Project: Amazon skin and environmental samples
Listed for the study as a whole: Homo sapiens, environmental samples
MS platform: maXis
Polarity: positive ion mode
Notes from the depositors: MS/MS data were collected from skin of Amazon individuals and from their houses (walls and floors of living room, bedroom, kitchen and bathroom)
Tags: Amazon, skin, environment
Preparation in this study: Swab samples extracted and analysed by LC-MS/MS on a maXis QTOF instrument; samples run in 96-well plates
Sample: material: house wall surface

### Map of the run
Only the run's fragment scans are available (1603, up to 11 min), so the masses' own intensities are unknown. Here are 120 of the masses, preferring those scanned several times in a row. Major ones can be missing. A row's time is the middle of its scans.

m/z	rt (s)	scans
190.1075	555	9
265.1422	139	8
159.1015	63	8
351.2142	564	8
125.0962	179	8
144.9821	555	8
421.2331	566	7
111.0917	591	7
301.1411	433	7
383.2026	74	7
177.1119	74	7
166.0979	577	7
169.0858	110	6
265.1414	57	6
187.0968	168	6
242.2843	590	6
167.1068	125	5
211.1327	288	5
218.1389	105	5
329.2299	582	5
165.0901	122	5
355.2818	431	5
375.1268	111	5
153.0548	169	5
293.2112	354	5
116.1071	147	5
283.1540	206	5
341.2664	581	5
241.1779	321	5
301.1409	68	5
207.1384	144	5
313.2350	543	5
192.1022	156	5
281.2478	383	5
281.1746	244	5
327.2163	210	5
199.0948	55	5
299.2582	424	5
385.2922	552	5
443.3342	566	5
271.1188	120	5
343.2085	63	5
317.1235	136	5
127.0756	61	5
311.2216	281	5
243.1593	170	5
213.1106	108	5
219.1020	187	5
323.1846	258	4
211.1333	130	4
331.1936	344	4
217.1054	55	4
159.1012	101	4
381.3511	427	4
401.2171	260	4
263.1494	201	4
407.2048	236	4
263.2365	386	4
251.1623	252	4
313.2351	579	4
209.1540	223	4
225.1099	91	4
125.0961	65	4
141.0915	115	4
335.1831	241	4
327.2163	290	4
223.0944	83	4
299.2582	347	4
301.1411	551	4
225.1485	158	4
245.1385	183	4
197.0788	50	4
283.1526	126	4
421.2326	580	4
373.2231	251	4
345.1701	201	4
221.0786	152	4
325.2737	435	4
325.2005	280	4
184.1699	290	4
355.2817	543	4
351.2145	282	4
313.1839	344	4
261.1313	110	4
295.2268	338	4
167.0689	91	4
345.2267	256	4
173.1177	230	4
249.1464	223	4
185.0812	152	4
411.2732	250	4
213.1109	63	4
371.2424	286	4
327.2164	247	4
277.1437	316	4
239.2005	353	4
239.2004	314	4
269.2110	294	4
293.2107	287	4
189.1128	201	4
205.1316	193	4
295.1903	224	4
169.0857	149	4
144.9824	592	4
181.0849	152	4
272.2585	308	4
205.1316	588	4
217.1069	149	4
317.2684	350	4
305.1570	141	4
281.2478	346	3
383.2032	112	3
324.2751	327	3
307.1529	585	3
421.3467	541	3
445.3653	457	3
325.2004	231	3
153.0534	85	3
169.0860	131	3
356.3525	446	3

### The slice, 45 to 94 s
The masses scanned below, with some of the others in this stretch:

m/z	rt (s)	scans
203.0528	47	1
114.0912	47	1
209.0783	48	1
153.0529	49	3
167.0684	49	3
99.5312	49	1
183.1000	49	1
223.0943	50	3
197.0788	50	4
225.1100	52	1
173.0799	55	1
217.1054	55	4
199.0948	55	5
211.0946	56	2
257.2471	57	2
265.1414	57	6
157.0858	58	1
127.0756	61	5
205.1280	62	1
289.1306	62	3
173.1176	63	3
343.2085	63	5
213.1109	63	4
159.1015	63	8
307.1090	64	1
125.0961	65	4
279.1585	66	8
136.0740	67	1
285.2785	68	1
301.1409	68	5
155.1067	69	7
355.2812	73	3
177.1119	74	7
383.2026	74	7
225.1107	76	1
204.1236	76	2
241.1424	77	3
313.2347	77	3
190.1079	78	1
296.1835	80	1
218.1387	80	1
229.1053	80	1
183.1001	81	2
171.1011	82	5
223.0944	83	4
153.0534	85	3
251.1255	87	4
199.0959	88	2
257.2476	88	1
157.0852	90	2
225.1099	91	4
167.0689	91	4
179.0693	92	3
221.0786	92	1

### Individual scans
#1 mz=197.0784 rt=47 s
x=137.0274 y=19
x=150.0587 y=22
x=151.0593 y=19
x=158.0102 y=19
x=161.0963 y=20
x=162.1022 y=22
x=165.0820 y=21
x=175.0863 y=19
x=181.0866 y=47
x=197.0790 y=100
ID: No annotation.

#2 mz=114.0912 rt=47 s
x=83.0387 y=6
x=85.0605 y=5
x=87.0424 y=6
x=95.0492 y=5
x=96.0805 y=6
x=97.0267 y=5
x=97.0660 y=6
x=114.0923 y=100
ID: Likely formula C6H11NO ([M+H]+, ion C6H12NO+).

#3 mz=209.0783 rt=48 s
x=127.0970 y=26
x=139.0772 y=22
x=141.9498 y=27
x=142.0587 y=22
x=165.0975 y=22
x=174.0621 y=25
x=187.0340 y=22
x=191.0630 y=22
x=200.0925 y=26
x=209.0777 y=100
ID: Ion formula probably C9H14NaO4+. The call may need more than this one scan. Some main peaks are unassigned, so the spectrum may be mixed.

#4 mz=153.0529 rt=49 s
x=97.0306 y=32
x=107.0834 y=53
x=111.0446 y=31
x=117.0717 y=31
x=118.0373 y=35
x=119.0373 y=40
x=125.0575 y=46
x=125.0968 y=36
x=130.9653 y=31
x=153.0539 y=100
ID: Precursor loses CO to 125.0575. Low-mass fragments fit 111.0446 C6H7O2+.

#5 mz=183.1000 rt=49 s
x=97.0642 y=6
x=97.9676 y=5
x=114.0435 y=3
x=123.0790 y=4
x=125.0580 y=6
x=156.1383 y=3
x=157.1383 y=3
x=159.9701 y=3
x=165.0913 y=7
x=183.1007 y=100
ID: Precursor loses C2H4O2 to 123.0790.

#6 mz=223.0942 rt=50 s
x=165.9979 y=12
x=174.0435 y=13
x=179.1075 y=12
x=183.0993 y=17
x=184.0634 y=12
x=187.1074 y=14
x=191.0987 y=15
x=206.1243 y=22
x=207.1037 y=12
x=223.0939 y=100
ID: Ion formula probably C10H16NaO4+. A better scan would help confirm this. Some main peaks are unassigned, so the spectrum may be mixed.

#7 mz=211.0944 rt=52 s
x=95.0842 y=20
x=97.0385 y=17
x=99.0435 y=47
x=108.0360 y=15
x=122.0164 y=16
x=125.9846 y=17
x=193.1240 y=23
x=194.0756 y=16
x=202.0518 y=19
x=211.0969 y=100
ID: No confident match or formula.

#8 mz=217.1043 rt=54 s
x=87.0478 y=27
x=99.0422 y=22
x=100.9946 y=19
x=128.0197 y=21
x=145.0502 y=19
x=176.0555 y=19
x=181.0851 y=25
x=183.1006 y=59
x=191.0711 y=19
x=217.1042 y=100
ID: Unassigned.

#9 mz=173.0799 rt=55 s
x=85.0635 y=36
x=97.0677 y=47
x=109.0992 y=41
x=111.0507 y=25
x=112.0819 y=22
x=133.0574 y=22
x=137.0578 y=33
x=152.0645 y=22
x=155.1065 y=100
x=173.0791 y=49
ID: Ion formula probably C8H13O4+. A better scan would help confirm this. Some main peaks are unassigned, so the spectrum may be mixed.

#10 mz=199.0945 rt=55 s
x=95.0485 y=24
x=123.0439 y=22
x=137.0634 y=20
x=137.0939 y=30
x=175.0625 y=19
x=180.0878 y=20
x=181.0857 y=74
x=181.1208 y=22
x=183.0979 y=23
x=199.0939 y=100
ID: Ion formula C8H16NaO4+; adduct and structure open. Another ion of the same compound would help confirm this.

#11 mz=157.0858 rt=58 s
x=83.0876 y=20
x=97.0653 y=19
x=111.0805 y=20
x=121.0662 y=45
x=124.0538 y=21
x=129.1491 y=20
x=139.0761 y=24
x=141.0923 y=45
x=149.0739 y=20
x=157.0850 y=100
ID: Ion formula C8H13O3+; adduct and structure open.

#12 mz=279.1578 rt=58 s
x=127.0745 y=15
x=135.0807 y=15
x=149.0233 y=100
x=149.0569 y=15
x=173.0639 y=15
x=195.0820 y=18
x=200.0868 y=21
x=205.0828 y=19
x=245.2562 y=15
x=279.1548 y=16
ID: Ion formula probably C16H23O4+. A better scan would help confirm this. Some main peaks are unassigned, so the spectrum may be mixed.

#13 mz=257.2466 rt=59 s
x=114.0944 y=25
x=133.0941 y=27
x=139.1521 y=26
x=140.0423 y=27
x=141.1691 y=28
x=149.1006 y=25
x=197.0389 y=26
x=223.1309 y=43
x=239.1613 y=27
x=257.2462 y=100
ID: Ion formula probably C16H33O2+. A better scan would help confirm this. Some main peaks are unassigned, so the spectrum may be mixed.

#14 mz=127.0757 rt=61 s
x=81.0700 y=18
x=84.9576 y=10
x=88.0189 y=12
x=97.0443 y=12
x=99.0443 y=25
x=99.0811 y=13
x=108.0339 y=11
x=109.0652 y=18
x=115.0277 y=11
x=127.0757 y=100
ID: Likely formula C7H10O2 ([M+H]+, ion C7H11O2+).

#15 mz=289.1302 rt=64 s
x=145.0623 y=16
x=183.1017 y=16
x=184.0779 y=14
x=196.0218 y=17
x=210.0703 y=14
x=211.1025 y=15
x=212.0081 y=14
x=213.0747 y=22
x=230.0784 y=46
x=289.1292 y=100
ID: Ion formula probably C14H17N4O3+. A better scan would help confirm this.

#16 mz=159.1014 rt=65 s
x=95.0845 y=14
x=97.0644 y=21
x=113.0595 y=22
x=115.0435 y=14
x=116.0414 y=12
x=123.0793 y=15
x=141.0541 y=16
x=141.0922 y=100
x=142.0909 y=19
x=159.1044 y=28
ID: Ion formula C8H15O3+; adduct and structure open.

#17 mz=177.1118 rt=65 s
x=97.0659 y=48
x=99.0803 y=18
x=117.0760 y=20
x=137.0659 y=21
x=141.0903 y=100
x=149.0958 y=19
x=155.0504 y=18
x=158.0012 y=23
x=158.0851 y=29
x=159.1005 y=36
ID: Ion formula C8H17O4+; adduct and structure open. Some main peaks are unassigned, so the spectrum may be mixed.

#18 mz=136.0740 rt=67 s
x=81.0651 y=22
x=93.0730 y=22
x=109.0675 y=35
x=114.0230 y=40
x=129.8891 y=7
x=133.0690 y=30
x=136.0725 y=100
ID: Ion formula probably C6H11NNaO+. A better scan would help confirm this.

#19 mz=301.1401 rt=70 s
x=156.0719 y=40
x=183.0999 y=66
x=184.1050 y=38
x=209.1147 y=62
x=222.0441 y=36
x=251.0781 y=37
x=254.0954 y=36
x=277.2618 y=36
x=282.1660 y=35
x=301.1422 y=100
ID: Ion formula probably C16H22NaO4+. A better scan would help confirm this. Some main peaks are unassigned, so the spectrum may be mixed.

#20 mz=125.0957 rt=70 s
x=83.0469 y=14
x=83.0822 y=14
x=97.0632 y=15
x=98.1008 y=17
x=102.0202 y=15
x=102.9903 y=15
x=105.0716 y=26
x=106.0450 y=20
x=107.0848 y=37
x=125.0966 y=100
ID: Ion formula probably C8H13O+.

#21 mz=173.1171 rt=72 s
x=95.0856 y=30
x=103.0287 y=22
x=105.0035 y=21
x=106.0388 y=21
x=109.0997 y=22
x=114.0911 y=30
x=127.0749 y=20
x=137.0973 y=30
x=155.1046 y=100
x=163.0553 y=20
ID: Ion formula C9H17O3+; adduct and structure open. Some main peaks are unassigned, so the spectrum may be mixed.

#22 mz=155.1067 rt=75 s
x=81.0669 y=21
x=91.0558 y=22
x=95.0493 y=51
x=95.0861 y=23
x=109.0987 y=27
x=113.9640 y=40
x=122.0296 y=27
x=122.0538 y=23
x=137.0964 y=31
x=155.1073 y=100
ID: Ion formula C9H15O2+; adduct and structure open. Some main peaks are unassigned, so the spectrum may be mixed.

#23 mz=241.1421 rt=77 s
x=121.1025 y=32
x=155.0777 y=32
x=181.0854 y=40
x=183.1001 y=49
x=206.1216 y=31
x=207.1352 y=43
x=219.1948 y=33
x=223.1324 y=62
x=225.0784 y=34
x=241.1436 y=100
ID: Ion formula probably C13H21O4+. The call may need more than this one scan. Some main peaks are unassigned, so the spectrum may be mixed.

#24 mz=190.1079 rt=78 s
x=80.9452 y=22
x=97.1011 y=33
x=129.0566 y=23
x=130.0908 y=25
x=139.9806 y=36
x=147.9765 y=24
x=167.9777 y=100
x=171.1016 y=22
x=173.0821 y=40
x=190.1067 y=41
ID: Ion formula probably C8H16NO4+. Some main peaks are unassigned, so the spectrum may be mixed.

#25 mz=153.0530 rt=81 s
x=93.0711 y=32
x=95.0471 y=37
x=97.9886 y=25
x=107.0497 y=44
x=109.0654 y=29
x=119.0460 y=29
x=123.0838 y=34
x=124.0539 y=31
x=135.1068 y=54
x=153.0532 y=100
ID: Ion formula probably C6H10NaO3+. A better scan would help confirm this. Some main peaks are unassigned, so the spectrum may be mixed.

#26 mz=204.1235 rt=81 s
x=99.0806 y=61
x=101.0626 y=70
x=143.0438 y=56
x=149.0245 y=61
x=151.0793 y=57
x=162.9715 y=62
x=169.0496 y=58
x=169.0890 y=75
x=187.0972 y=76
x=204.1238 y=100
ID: Ion formula probably C9H18NO4+. Some main peaks are unassigned, so the spectrum may be mixed.

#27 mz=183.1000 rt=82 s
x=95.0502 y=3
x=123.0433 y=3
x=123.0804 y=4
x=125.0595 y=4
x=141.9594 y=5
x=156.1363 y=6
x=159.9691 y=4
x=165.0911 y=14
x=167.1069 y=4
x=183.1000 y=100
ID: Ion formula probably C6H11N6O+.

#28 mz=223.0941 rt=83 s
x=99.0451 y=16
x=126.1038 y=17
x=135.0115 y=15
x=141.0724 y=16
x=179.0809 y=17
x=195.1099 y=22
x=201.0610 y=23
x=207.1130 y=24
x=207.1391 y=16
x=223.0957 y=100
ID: Ion formula probably C10H16NaO4+. A better scan would help confirm this. Some main peaks are unassigned, so the spectrum may be mixed.

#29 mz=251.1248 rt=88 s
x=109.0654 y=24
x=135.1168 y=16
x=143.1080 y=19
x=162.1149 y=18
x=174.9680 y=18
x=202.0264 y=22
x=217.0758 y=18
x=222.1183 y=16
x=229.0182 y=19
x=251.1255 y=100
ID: Ion formula probably C12H20NaO4+. A better scan would help confirm this. Some main peaks are unassigned, so the spectrum may be mixed.

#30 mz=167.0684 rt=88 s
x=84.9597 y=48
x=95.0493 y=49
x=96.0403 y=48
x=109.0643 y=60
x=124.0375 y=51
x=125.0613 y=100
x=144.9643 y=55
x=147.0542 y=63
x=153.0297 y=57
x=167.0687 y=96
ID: No annotation.

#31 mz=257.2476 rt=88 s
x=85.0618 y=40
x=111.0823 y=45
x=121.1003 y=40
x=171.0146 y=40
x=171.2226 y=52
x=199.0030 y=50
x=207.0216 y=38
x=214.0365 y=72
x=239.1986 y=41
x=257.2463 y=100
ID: Ion formula probably C16H33O2+. Some main peaks are unassigned, so the spectrum may be mixed.

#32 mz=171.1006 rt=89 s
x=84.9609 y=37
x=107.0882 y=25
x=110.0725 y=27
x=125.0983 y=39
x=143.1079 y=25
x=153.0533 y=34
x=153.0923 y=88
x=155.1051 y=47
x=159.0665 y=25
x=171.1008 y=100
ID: Ion formula C9H15O3+; adduct and structure open. A better scan would help confirm this.

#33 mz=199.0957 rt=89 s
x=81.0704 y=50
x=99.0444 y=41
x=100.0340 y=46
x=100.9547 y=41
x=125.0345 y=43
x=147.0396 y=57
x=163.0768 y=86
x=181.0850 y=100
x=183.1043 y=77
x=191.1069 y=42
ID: Precursor loses H2O to 181.0850. Low-mass fragments fit 125.0345 C5H5N2O2+, 99.0444 C5H7O2+, 81.0704 C6H9+.

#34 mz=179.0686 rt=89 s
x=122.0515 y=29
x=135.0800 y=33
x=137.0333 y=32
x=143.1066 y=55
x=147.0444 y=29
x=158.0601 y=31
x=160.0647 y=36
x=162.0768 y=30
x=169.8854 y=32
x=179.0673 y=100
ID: Ion formula probably C8H12NaO3+. Another ion of the same compound would help confirm this. Some main peaks are unassigned, so the spectrum may be mixed.

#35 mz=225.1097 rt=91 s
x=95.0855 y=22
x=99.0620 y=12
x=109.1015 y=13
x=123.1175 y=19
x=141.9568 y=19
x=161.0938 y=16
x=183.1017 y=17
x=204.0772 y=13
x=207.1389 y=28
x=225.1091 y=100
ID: Ion formula probably C10H18NaO4+. The call may need more than this one scan.

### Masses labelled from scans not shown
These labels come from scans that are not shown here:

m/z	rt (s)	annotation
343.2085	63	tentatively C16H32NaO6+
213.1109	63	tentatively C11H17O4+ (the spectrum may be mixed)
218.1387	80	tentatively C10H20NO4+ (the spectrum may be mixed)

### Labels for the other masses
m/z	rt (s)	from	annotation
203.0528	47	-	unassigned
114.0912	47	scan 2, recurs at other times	probably C6H11NO [M+H]+ (perhaps background, or a peak's tail)
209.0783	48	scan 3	tentatively C9H14NaO4+ (the spectrum may be mixed)
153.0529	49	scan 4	unassigned
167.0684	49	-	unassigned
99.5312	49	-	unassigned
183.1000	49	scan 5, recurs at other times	unassigned (perhaps background, or a peak's tail)
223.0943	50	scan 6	tentatively C10H16NaO4+ (the spectrum may be mixed)
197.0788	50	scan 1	unassigned
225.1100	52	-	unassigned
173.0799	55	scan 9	tentatively C8H13O4+ (the spectrum may be mixed)
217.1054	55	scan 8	unassigned
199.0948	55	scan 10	probably C8H16NaO4+
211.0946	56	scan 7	unassigned
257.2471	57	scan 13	tentatively C16H33O2+ (the spectrum may be mixed)
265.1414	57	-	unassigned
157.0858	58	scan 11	probably C8H13O3+
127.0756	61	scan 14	probably C7H10O2 [M+H]+
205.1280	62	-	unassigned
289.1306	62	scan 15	tentatively C14H17N4O3+
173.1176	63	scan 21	probably C9H17O3+ (the spectrum may be mixed)
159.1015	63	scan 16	probably C8H15O3+
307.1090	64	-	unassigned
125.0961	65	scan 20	tentatively C8H13O+
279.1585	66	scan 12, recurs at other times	tentatively C16H23O4+ (the spectrum may be mixed) (perhaps background, or a peak's tail)
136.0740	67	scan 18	tentatively C6H11NNaO+
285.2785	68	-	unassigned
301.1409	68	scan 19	tentatively C16H22NaO4+ (the spectrum may be mixed)
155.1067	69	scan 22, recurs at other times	probably C9H15O2+ (the spectrum may be mixed) (perhaps background, or a peak's tail)
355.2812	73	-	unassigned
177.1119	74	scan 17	probably C8H17O4+ (the spectrum may be mixed)
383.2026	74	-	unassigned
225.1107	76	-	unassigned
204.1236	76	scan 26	tentatively C9H18NO4+ (the spectrum may be mixed)
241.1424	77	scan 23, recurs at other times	tentatively C13H21O4+ (the spectrum may be mixed) (perhaps background, or a peak's tail)
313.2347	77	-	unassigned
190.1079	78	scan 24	tentatively C8H16NO4+ (the spectrum may be mixed)
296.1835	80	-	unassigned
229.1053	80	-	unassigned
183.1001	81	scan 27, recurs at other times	tentatively C6H11N6O+ (perhaps background, or a peak's tail)
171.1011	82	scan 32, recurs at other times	probably C9H15O3+ (perhaps background, or a peak's tail)
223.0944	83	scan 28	tentatively C10H16NaO4+ (the spectrum may be mixed)
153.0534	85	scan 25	tentatively C6H10NaO3+ (the spectrum may be mixed)
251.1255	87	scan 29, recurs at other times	tentatively C12H20NaO4+ (the spectrum may be mixed) (perhaps background, or a peak's tail)
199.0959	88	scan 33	unassigned
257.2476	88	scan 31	tentatively C16H33O2+ (the spectrum may be mixed)
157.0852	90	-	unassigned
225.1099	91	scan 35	tentatively C10H18NaO4+
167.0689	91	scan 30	unassigned
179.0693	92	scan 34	tentatively C8H12NaO3+ (the spectrum may be mixed)
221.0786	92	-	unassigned